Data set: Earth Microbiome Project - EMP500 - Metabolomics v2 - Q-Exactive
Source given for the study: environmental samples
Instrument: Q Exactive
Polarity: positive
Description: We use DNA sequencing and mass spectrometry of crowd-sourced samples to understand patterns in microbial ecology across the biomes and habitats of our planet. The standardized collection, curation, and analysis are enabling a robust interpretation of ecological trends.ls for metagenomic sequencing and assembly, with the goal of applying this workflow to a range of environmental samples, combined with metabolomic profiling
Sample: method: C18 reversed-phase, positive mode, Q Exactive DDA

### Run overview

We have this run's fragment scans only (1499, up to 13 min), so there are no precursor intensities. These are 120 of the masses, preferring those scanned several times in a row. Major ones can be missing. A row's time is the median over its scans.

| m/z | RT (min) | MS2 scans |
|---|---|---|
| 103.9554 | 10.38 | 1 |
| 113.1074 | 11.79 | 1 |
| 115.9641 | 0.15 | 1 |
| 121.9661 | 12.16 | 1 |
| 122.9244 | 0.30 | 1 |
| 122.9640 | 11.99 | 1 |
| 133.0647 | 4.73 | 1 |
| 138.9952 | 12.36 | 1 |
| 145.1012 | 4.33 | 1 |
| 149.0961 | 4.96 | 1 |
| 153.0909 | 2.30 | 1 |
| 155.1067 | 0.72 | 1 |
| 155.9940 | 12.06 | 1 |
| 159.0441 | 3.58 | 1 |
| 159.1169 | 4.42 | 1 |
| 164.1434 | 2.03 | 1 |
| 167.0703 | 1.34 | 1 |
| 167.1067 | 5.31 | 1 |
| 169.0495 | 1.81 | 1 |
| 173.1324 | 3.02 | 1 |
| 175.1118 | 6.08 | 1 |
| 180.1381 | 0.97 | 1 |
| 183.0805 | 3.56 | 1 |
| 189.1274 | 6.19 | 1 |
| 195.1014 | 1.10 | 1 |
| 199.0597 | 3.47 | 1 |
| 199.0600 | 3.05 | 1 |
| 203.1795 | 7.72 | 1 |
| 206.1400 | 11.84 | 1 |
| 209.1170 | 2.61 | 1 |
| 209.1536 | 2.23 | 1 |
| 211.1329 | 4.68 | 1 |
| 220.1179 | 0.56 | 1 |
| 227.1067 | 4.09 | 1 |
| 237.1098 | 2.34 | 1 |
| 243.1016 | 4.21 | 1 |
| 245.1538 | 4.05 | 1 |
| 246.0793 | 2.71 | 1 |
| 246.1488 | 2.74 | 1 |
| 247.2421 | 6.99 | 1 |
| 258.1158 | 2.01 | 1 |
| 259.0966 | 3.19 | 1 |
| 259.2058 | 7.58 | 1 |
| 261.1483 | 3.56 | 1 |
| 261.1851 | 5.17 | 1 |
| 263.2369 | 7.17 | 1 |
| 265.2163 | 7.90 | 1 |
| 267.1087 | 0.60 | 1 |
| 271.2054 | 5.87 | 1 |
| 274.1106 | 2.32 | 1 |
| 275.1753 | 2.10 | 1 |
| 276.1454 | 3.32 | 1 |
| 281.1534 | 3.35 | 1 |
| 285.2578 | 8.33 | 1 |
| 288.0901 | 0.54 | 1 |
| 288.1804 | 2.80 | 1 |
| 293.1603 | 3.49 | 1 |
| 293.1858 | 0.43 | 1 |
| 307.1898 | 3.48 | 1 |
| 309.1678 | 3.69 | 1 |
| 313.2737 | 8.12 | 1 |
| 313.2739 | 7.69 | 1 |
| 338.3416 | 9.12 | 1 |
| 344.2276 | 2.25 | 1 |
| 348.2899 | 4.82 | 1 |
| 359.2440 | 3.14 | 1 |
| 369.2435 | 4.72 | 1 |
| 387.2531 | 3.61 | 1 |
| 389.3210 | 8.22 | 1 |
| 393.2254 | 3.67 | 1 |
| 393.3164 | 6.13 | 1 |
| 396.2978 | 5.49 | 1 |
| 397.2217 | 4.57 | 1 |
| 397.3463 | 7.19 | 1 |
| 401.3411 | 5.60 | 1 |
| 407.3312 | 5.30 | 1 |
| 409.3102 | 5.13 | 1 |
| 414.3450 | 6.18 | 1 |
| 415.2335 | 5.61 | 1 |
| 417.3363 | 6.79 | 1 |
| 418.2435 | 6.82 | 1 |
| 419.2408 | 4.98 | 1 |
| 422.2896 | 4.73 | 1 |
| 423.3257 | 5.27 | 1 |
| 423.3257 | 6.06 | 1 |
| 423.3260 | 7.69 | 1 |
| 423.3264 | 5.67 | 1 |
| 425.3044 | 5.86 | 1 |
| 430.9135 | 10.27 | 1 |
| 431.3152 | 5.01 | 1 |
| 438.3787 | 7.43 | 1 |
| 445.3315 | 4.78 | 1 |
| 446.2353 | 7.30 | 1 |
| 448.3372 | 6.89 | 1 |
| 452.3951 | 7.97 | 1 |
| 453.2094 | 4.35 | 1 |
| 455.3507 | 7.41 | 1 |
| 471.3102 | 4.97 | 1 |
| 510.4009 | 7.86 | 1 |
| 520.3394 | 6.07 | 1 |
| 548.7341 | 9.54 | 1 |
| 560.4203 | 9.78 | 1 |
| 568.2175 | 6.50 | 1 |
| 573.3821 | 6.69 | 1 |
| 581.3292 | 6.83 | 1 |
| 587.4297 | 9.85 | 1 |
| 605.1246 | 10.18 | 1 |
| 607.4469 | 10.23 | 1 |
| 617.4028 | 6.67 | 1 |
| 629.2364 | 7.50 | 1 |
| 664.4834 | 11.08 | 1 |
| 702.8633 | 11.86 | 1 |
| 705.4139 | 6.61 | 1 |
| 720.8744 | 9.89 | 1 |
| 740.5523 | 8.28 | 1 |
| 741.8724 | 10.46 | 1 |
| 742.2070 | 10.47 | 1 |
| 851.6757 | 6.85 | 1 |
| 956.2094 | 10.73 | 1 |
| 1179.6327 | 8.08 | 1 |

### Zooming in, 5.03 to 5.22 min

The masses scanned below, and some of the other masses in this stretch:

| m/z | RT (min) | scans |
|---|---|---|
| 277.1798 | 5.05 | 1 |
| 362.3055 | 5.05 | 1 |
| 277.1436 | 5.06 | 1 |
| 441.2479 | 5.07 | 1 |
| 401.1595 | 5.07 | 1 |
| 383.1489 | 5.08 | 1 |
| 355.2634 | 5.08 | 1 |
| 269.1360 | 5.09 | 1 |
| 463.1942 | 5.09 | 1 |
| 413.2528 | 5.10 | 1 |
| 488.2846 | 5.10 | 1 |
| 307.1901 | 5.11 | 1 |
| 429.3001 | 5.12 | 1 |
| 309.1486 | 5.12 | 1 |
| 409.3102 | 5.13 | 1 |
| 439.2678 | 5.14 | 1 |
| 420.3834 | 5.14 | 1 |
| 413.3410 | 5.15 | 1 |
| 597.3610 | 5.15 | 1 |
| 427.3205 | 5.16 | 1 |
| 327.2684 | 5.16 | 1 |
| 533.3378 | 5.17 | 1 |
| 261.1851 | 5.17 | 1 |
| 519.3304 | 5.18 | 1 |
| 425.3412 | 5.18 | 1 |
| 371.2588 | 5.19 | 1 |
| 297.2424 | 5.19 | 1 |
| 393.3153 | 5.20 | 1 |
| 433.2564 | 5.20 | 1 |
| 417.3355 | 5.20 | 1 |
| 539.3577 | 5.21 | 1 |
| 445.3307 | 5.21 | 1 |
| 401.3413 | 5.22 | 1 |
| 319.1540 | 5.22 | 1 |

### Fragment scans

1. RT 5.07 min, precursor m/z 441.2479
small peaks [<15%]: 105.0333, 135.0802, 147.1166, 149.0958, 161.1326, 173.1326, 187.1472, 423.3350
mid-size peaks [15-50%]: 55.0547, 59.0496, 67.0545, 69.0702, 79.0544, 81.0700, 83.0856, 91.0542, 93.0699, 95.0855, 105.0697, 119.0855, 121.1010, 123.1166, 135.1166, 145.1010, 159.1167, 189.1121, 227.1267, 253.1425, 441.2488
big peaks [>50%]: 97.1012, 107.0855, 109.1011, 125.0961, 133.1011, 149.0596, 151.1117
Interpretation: Tentative composition C23H37O8+.
Assigned peaks:
  m/z 441.2488 precursor
  m/z 253.1425 C14H21O4+ loss of C9H16O4
  m/z 189.1121 C9H17O4+
  m/z 187.1472 C14H19+
  m/z 173.1326 C13H17+
  m/z 161.1326 C12H17+
  m/z 159.1167 C12H15+
  m/z 151.1117 C10H15O+
  m/z 149.0958 C10H13O+
  m/z 149.0596 C9H9O2+
  m/z 135.0802 C9H11O+
  m/z 125.0961 C8H13O+
  m/z 123.1166 C9H15+
  m/z 119.0855 C9H11+
  m/z 109.1011 C8H13+
  m/z 107.0855 C8H11+
  m/z 105.0697 C8H9+
  m/z 105.0333 C7H5O+
  m/z 97.1012 C7H13+
  m/z 95.0855 C7H11+
  m/z 93.0699 C7H9+
  m/z 91.0542 C7H7+
  m/z 83.0856 C6H11+
  m/z 81.0700 C6H9+
  m/z 79.0544 C6H7+
  m/z 69.0702 C5H9+
  m/z 67.0545 C5H7+
  m/z 59.0496 C3H7O+
  m/z 55.0547 C4H7+

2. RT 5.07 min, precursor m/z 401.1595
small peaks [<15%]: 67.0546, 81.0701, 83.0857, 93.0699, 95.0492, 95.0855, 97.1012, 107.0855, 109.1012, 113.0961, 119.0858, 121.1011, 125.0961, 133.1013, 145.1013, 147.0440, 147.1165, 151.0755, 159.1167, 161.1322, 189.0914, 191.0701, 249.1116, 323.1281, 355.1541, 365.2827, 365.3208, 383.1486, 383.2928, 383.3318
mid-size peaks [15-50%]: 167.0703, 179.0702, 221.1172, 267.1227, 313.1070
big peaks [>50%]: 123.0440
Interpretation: Composition C22H25O7+; not identified further.
Assigned peaks:
  m/z 383.1486 C22H23O6+ loss of H2O
  m/z 355.1541 C21H23O5+ loss of CH2O2
  m/z 313.1070 C18H17O5+ loss of C4H8O2
  m/z 267.1227 C14H19O5+ loss of C8H6O2
  m/z 221.1172 C13H17O3+ loss of C9H8O4
  m/z 179.0702 C10H11O3+
  m/z 167.0703 C9H11O3+
  m/z 147.0440 C9H7O2+
  m/z 123.0440 C7H7O2+
  m/z 95.0855 C7H11+

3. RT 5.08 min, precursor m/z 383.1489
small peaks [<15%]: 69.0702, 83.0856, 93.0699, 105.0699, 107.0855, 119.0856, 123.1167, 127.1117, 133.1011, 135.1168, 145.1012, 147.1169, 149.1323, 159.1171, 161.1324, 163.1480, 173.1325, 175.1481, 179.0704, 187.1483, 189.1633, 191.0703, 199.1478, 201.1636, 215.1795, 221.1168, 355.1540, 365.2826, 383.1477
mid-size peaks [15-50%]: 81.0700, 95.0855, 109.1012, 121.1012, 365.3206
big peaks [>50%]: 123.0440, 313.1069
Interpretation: Composition C22H23O6+; not identified further. Another ion of the same compound would help confirm this.
Assigned peaks:
  m/z 383.1477 precursor
  m/z 355.1540 C21H23O5+ loss of CO
  m/z 313.1069 C18H17O5+ loss of C4H6O
  m/z 221.1168 C13H17O3+ loss of C9H6O3
  m/z 199.1478 C15H19+ loss of C7H4O6
  m/z 191.0703 C11H11O3+ loss of C11H12O3
  m/z 187.1483 C14H19+ loss of C8H4O6
  m/z 179.0704 C10H11O3+
  m/z 173.1325 C13H17+
  m/z 161.1324 C12H17+
  m/z 159.1171 C12H15+
  m/z 149.1323 C11H17+
  m/z 127.1117 C8H15O+
  m/z 123.1167 C9H15+
  m/z 123.0440 C7H7O2+
  m/z 119.0856 C9H11+
  m/z 109.1012 C8H13+
  m/z 107.0855 C8H11+
  m/z 105.0699 C8H9+
  m/z 95.0855 C7H11+
  m/z 93.0699 C7H9+
  m/z 83.0856 C6H11+
  m/z 81.0700 C6H9+
  m/z 69.0702 C5H9+

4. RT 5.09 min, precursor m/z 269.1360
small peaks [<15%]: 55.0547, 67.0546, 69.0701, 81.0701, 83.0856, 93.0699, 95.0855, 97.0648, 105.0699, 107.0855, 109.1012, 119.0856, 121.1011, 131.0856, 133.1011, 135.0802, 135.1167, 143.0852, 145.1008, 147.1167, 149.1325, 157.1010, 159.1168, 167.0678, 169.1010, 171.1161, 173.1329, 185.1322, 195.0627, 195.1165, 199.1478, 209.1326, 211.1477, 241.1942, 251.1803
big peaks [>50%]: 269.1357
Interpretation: Tentative composition C12H22NaO5+. The call may need more than this one scan.
Assigned peaks:
  m/z 269.1357 precursor
  m/z 195.0627 C8H12NaO4+ loss of C4H10O
  m/z 167.0678 C7H12NaO3+ loss of C5H10O2
  m/z 149.1325 C11H17+
  m/z 143.0852 C11H11+
  m/z 135.0802 C9H11O+
  m/z 131.0856 C10H11+
  m/z 119.0856 C9H11+
  m/z 109.1012 C8H13+ loss of C4H9NaO5
  m/z 107.0855 C8H11+
  m/z 105.0699 C8H9+
  m/z 97.0648 C6H9O+ loss of C6H13NaO4
  m/z 95.0855 C7H11+ loss of C5H11NaO5
  m/z 93.0699 C7H9+
  m/z 83.0856 C6H11+ loss of C6H11NaO5
  m/z 81.0701 C6H9+ loss of C6H13NaO5
  m/z 69.0701 C5H9+
  m/z 67.0546 C5H7+
  m/z 55.0547 C4H7+

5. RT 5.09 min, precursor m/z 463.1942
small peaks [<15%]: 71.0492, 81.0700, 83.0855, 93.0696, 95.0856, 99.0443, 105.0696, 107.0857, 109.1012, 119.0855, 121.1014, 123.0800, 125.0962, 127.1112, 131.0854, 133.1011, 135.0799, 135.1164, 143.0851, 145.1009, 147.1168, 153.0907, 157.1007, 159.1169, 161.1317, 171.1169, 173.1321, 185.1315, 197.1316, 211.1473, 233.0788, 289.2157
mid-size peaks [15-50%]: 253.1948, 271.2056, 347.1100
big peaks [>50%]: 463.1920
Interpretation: Likely formula C22H32O9 ([M+Na]+, ion C22H32NaO9+). Likely class: Benzene and substituted derivatives. Another ion of the same compound would help confirm this.
Assigned peaks:
  m/z 463.1920 precursor
  m/z 347.1100 C16H20NaO7+ loss of C6H12O2
  m/z 289.2157 C19H29O2+ loss of C3H3NaO7
  m/z 271.2056 C19H27O+ loss of C3H5NaO8
  m/z 253.1948 C19H25+
  m/z 233.0788 C11H14NaO4+
  m/z 211.1473 C16H19+
  m/z 197.1316 C15H17+
  m/z 185.1315 C14H17+
  m/z 173.1321 C13H17+
  m/z 171.1169 C13H15+
  m/z 161.1317 C12H17+
  m/z 159.1169 C12H15+
  m/z 157.1007 C12H13+
  m/z 153.0907 C9H13O2+
  m/z 143.0851 C11H11+
  m/z 135.0799 C9H11O+
  m/z 131.0854 C10H11+
  m/z 127.1112 C8H15O+
  m/z 125.0962 C8H13O+
  m/z 123.0800 C8H11O+
  m/z 119.0855 C9H11+
  m/z 109.1012 C8H13+
  m/z 107.0857 C8H11+
  m/z 105.0696 C8H9+
  m/z 99.0443 C5H7O2+
  m/z 95.0856 C7H11+
  m/z 93.0696 C7H9+
  m/z 83.0855 C6H11+
  m/z 81.0700 C6H9+
  m/z 71.0492 C4H7O+

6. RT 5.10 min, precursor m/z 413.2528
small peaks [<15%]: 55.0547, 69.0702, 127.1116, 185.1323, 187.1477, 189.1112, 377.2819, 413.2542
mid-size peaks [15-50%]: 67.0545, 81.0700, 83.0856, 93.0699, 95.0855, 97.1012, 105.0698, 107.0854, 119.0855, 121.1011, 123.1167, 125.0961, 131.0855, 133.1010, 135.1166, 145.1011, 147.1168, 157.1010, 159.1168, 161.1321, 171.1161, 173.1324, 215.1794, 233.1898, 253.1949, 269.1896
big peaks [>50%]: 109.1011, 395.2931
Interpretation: Tentative composition C22H37O7+. Another ion of the same compound would help confirm this.
Assigned peaks:
  m/z 413.2542 precursor
  m/z 269.1896 C19H25O+
  m/z 253.1949 C19H25+
  m/z 233.1898 C16H25O+ loss of C6H12O6
  m/z 215.1794 C16H23+ loss of C6H14O7
  m/z 189.1112 C9H17O4+
  m/z 187.1477 C14H19+
  m/z 185.1323 C14H17+
  m/z 173.1324 C13H17+
  m/z 171.1161 C13H15+
  m/z 161.1321 C12H17+
  m/z 159.1168 C12H15+
  m/z 157.1010 C12H13+
  m/z 131.0855 C10H11+
  m/z 127.1116 C8H15O+
  m/z 125.0961 C8H13O+
  m/z 123.1167 C9H15+
  m/z 119.0855 C9H11+
  m/z 109.1011 C8H13+
  m/z 107.0854 C8H11+
  m/z 105.0698 C8H9+
  m/z 97.1012 C7H13+
  m/z 95.0855 C7H11+
  m/z 93.0699 C7H9+
  m/z 83.0856 C6H11+
  m/z 81.0700 C6H9+
  m/z 69.0702 C5H9+
  m/z 67.0545 C5H7+
  m/z 55.0547 C4H7+

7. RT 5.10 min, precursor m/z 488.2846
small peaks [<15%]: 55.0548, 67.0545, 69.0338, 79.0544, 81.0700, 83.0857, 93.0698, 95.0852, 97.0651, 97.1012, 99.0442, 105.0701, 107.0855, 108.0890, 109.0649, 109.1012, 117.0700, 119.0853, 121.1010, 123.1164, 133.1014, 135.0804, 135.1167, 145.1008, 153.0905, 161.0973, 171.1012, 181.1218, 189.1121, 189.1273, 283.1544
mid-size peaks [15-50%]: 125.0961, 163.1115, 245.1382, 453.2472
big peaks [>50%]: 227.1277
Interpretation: Tentative composition C24H42NO9+. Another ion of the same compound would help confirm this.
Assigned peaks:
  m/z 453.2472 C24H37O8+ loss of H2O + NH3
  m/z 283.1544 C15H23O5+
  m/z 245.1382 C12H21O5+
  m/z 227.1277 C12H19O4+
  m/z 189.1121 C9H17O4+
  m/z 181.1218 C11H17O2+
  m/z 171.1012 C9H15O3+
  m/z 163.1115 C11H15O+
  m/z 125.0961 C8H13O+
  m/z 119.0853 C9H11+
  m/z 107.0855 C8H11+
  m/z 97.1012 C7H13+
  m/z 95.0852 C7H11+
  m/z 93.0698 C7H9+
  m/z 83.0857 C6H11+
  m/z 81.0700 C6H9+

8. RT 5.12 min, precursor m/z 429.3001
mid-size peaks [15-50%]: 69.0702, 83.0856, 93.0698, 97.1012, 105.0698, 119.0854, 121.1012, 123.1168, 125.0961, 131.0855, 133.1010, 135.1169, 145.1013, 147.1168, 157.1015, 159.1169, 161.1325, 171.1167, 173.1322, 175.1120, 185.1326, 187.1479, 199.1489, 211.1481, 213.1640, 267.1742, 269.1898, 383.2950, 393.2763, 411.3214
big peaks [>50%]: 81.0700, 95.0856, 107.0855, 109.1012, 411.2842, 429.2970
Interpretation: Neutral losses: CH2O2 to 383.2950. Small ions: 173.1322 C13H17+, 171.1167 C13H15+, 161.1325 C12H17+, 159.1169 C12H15+, 157.1015 C12H13+, 131.0855 C10H11+, 125.0961 C8H13O+, 123.1168 C9H15+, 119.0854 C9H11+, 109.1012 C8H13+, 107.0855 C8H11+, 105.0698 C8H9+, 97.1012 C7H13+, 95.0856 C7H11+, 93.0698 C7H9+, 83.0856 C6H11+, 81.0700 C6H9+, 69.0702 C5H9+. No formula scored well. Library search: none.

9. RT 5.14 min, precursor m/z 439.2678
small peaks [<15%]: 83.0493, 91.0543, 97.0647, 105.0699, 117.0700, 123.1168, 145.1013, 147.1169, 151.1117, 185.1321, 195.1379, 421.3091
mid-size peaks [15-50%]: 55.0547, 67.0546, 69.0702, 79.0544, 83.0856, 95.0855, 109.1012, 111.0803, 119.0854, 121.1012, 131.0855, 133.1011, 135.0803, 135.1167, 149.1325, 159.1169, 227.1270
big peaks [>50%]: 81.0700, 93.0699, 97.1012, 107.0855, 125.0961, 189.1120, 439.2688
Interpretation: Tentative composition C24H39O7+.
Assigned peaks:
  m/z 439.2688 precursor
  m/z 227.1270 C12H19O4+
  m/z 195.1379 C12H19O2+
  m/z 189.1120 C9H17O4+
  m/z 185.1321 C14H17+
  m/z 159.1169 C12H15+
  m/z 151.1117 C10H15O+
  m/z 149.1325 C11H17+
  m/z 135.0803 C9H11O+
  m/z 131.0855 C10H11+
  m/z 125.0961 C8H13O+
  m/z 123.1168 C9H15+
  m/z 119.0854 C9H11+
  m/z 117.0700 C9H9+
  m/z 111.0803 C7H11O+
  m/z 109.1012 C8H13+
  m/z 107.0855 C8H11+
  m/z 105.0699 C8H9+
  m/z 97.1012 C7H13+
  m/z 97.0647 C6H9O+
  m/z 95.0855 C7H11+
  m/z 93.0699 C7H9+
  m/z 91.0543 C7H7+
  m/z 83.0856 C6H11+
  m/z 83.0493 C5H7O+
  m/z 81.0700 C6H9+
  m/z 79.0544 C6H7+
  m/z 69.0702 C5H9+
  m/z 67.0546 C5H7+
  m/z 55.0547 C4H7+

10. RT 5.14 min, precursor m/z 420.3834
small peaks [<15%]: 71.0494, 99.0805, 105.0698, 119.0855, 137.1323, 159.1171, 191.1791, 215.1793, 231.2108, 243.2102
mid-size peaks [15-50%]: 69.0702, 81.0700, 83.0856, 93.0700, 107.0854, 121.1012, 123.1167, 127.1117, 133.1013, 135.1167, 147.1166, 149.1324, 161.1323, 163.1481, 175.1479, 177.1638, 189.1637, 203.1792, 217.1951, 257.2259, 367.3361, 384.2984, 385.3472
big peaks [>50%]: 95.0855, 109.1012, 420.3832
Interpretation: Tentative composition C27H50NO2+. Likely class: Steroids and steroid derivatives.
Assigned peaks:
  m/z 420.3832 precursor
  m/z 385.3472 C27H45O+ loss of H2O + NH3
  m/z 367.3361 C27H43+ loss of 2 H2O + NH3
  m/z 231.2108 C17H27+ loss of C10H23NO2
  m/z 217.1951 C16H25+
  m/z 215.1793 C16H23+
  m/z 203.1792 C15H23+
  m/z 191.1791 C14H23+
  m/z 189.1637 C14H21+
  m/z 177.1638 C13H21+
  m/z 175.1479 C13H19+
  m/z 163.1481 C12H19+
  m/z 161.1323 C12H17+
  m/z 159.1171 C12H15+
  m/z 149.1324 C11H17+
  m/z 137.1323 C10H17+
  m/z 127.1117 C8H15O+
  m/z 123.1167 C9H15+
  m/z 119.0855 C9H11+
  m/z 109.1012 C8H13+
  m/z 107.0854 C8H11+
  m/z 105.0698 C8H9+
  m/z 99.0805 C6H11O+
  m/z 95.0855 C7H11+
  m/z 93.0700 C7H9+
  m/z 83.0856 C6H11+
  m/z 81.0700 C6H9+
  m/z 71.0494 C4H7O+
  m/z 69.0702 C5H9+

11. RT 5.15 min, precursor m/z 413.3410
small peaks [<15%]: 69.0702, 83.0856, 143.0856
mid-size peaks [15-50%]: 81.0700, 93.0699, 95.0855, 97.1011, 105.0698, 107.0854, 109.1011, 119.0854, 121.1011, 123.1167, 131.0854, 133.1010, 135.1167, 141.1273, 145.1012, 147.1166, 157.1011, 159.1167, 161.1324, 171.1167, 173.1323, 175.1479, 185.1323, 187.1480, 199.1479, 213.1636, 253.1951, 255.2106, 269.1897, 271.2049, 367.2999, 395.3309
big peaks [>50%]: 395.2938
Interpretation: Tentative composition C28H45O2+.
Assigned peaks:
  m/z 395.3309 C28H43O+ loss of H2O
  m/z 367.2999 C26H39O+ loss of C2H6O
  m/z 271.2049 C19H27O+ loss of C9H18O
  m/z 269.1897 C19H25O+ loss of C9H20O
  m/z 255.2106 C19H27+ loss of C9H18O2
  m/z 253.1951 C19H25+ loss of C9H20O2
  m/z 213.1636 C16H21+
  m/z 199.1479 C15H19+
  m/z 187.1480 C14H19+
  m/z 185.1323 C14H17+
  m/z 175.1479 C13H19+
  m/z 173.1323 C13H17+
  m/z 171.1167 C13H15+
  m/z 161.1324 C12H17+
  m/z 159.1167 C12H15+
  m/z 157.1011 C12H13+
  m/z 143.0856 C11H11+
  m/z 141.1273 C9H17O+
  m/z 131.0854 C10H11+
  m/z 123.1167 C9H15+
  m/z 119.0854 C9H11+
  m/z 109.1011 C8H13+
  m/z 107.0854 C8H11+
  m/z 105.0698 C8H9+
  m/z 97.1011 C7H13+
  m/z 95.0855 C7H11+
  m/z 93.0699 C7H9+
  m/z 83.0856 C6H11+
  m/z 81.0700 C6H9+
  m/z 69.0702 C5H9+

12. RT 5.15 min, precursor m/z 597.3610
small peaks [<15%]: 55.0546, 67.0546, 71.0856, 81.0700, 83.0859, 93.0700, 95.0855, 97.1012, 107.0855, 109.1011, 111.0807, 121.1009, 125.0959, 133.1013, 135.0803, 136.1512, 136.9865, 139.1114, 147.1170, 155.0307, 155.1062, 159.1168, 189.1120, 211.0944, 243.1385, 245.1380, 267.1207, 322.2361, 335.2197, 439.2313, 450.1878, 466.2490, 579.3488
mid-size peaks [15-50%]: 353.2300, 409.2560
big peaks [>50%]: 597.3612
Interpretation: Likely formula C30H54O10 ([M+Na]+, ion C30H54NaO10+).
Assigned peaks:
  m/z 597.3612 precursor
  m/z 579.3488 C30H52NaO9+ loss of H2O
  m/z 439.2313 C21H36NaO8+ loss of C9H18O2
  m/z 409.2560 C21H38NaO6+ loss of C9H16O4
  m/z 353.2300 C18H34NaO5+
  m/z 335.2197 C18H32NaO4+
  m/z 267.1207 C12H20NaO5+
  m/z 245.1380 C12H21O5+
  m/z 211.0944 C9H16NaO4+
  m/z 189.1120 C9H17O4+
  m/z 155.1062 C9H15O2+
  m/z 139.1114 C9H15O+
  m/z 135.0803 C9H11O+
  m/z 125.0959 C8H13O+
  m/z 111.0807 C7H11O+
  m/z 109.1011 C8H13+
  m/z 107.0855 C8H11+
  m/z 97.1012 C7H13+
  m/z 95.0855 C7H11+
  m/z 93.0700 C7H9+
  m/z 83.0859 C6H11+
  m/z 81.0700 C6H9+
  m/z 67.0546 C5H7+
  m/z 55.0546 C4H7+

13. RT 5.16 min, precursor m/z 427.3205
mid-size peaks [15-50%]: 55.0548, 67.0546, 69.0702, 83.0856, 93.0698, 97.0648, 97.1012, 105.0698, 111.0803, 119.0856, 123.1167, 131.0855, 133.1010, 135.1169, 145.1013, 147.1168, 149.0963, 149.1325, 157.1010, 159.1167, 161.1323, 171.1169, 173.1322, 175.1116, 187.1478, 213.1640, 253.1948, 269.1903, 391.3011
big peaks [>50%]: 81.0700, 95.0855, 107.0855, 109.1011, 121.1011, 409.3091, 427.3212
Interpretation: Level 3: related to the [M+H]+ ion of Dehydroeburicoic acid, C=C(CCC(C(=O)O)C1CCC2(C)C3=CCC4C(C)(CCC(O)C4(C)C)C3=CCC12C)C(C)C, with -C3H6 (-42.0470 Da). Ion C28H43O3+, neutral C28H42O3. The formula is firmer than the structure.
Assigned peaks:
  m/z 427.3212 precursor
  m/z 269.1903 C19H25O+ loss of C9H18O2
  m/z 253.1948 C19H25+ loss of C9H18O3
  m/z 213.1640 C16H21+
  m/z 187.1478 C14H19+
  m/z 173.1322 C13H17+
  m/z 171.1169 C13H15+
  m/z 161.1323 C12H17+
  m/z 159.1167 C12H15+
  m/z 157.1010 C12H13+
  m/z 131.0855 C10H11+
  m/z 123.1167 C9H15+
  m/z 119.0856 C9H11+
  m/z 109.1011 C8H13+
  m/z 107.0855 C8H11+
  m/z 105.0698 C8H9+
  m/z 97.1012 C7H13+
  m/z 95.0855 C7H11+
  m/z 93.0698 C7H9+
  m/z 83.0856 C6H11+
  m/z 81.0700 C6H9+
  m/z 69.0702 C5H9+
  m/z 67.0546 C5H7+
  m/z 55.0548 C4H7+

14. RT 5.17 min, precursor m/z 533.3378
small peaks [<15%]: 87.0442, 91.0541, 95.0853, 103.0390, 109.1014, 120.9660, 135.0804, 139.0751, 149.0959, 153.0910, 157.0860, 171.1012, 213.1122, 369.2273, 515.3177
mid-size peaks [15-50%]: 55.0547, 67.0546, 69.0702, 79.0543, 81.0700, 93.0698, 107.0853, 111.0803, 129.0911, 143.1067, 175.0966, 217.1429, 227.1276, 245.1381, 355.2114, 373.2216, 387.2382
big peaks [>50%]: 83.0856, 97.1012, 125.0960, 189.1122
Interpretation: Small ions: 171.1012 C9H15O3+, 157.0860 C8H13O3+, 153.0910 C9H13O2+, 149.0959 C10H13O+, 143.1067 C8H15O2+, 135.0804 C9H11O+, 129.0911 C7H13O2+, 125.0960 C8H13O+, 111.0803 C7H11O+, 109.1014 C8H13+, 107.0853 C8H11+, 103.0390 C4H7O3+, 97.1012 C7H13+, 95.0853 C7H11+, 93.0698 C7H9+, 91.0541 C7H7+, 87.0442 C4H7O2+, 83.0856 C6H11+, 81.0700 C6H9+, 79.0543 C6H7+, 69.0702 C5H9+, 67.0546 C5H7+, 55.0547 C4H7+. No formula scored well. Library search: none.

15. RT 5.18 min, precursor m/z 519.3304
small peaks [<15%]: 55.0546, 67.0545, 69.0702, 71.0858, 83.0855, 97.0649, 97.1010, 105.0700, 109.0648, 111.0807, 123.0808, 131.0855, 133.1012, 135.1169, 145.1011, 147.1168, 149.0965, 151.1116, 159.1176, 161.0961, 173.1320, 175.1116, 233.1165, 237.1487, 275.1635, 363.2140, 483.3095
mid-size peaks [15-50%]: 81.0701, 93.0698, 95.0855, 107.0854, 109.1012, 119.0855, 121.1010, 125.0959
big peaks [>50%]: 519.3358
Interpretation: Neutral losses: 2 H2O to 483.3095. Small ions: 173.1320 C13H17+, 151.1116 C10H15O+, 149.0965 C10H13O+, 131.0855 C10H11+, 125.0959 C8H13O+, 123.0808 C8H11O+, 119.0855 C9H11+, 111.0807 C7H11O+, 109.1012 C8H13+, 109.0648 C7H9O+, 107.0854 C8H11+, 105.0700 C8H9+, 97.1010 C7H13+, 97.0649 C6H9O+, 95.0855 C7H11+, 93.0698 C7H9+, 83.0855 C6H11+, 81.0701 C6H9+, 71.0858 C5H11+, 69.0702 C5H9+, 67.0545 C5H7+, 55.0546 C4H7+. Formula candidates: C30H47O7+, score 0.32. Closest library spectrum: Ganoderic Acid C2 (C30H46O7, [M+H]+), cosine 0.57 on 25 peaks; too weak to name it.

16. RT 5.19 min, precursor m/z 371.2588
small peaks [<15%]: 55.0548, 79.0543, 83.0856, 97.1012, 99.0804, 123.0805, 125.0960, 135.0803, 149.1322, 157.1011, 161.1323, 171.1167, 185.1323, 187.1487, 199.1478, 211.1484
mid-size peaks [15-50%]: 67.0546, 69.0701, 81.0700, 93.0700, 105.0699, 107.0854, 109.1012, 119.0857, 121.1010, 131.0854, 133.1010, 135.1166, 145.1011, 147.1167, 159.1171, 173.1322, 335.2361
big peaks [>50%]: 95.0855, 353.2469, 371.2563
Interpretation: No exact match. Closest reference: Deoxycholic acid, CC(CCC(=O)O)C1CCC2C3CCC4CC(O)CCC4(C)C3CC(O)C12C ([M+H-H2O]+ 375.2894), shifted by -4.0313 (-H4). That gives C24H35O3+. Treat the relationship as a lead only.
Assigned peaks:
  m/z 371.2563 precursor
  m/z 353.2469 C24H33O2+ loss of H2O
  m/z 335.2361 C24H31O+ loss of 2 H2O
  m/z 211.1484 C16H19+ loss of C8H16O3
  m/z 199.1478 C15H19+ loss of C9H16O3
  m/z 187.1487 C14H19+ loss of C10H16O3
  m/z 185.1323 C14H17+ loss of C10H18O3
  m/z 173.1322 C13H17+ loss of C11H18O3
  m/z 171.1167 C13H15+
  m/z 161.1323 C12H17+
  m/z 159.1171 C12H15+
  m/z 157.1011 C12H13+
  m/z 149.1322 C11H17+
  m/z 131.0854 C10H11+
  m/z 119.0857 C9H11+
  m/z 109.1012 C8H13+
  m/z 107.0854 C8H11+
  m/z 105.0699 C8H9+
  m/z 95.0855 C7H11+
  m/z 93.0700 C7H9+
  m/z 83.0856 C6H11+
  m/z 81.0700 C6H9+
  m/z 79.0543 C6H7+
  m/z 69.0701 C5H9+
  m/z 67.0546 C5H7+
  m/z 55.0548 C4H7+

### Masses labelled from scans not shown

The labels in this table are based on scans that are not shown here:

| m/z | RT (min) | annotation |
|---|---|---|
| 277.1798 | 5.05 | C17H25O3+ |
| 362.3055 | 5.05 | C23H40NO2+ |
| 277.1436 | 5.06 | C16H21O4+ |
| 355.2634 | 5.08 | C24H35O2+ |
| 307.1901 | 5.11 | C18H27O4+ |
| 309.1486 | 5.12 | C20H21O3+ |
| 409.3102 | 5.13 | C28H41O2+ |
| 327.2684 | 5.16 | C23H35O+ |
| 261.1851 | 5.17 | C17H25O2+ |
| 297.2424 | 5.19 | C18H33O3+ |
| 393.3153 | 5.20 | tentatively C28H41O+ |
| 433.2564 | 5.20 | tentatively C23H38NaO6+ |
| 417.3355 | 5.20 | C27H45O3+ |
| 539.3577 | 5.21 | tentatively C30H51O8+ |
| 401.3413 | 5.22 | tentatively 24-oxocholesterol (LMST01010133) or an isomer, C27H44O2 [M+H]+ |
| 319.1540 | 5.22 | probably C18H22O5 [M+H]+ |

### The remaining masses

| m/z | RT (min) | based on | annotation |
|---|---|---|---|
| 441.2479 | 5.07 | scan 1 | tentatively C23H37O8+ |
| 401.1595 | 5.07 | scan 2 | C22H25O7+ |
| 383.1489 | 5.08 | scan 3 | probably C22H23O6+ |
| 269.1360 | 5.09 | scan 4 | tentatively C12H22NaO5+ |
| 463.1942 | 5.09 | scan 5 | probably C22H32O9 [M+Na]+ |
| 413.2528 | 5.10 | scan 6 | tentatively C22H37O7+ |
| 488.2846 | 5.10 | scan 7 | tentatively C24H42NO9+ |
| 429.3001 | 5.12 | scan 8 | unknown |
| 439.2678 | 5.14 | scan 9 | tentatively C24H39O7+ |
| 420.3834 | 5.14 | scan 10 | tentatively C27H50NO2+ |
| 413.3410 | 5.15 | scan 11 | tentatively C28H45O2+ |
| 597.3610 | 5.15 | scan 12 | probably C30H54O10 [M+Na]+ |
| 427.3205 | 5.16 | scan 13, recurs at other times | probably C28H42O3 [M+H]+ (perhaps background, or a peak's tail) |
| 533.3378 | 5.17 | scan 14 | unknown |
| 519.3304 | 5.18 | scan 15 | unknown |
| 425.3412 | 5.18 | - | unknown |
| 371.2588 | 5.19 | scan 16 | C24H35O3+ |
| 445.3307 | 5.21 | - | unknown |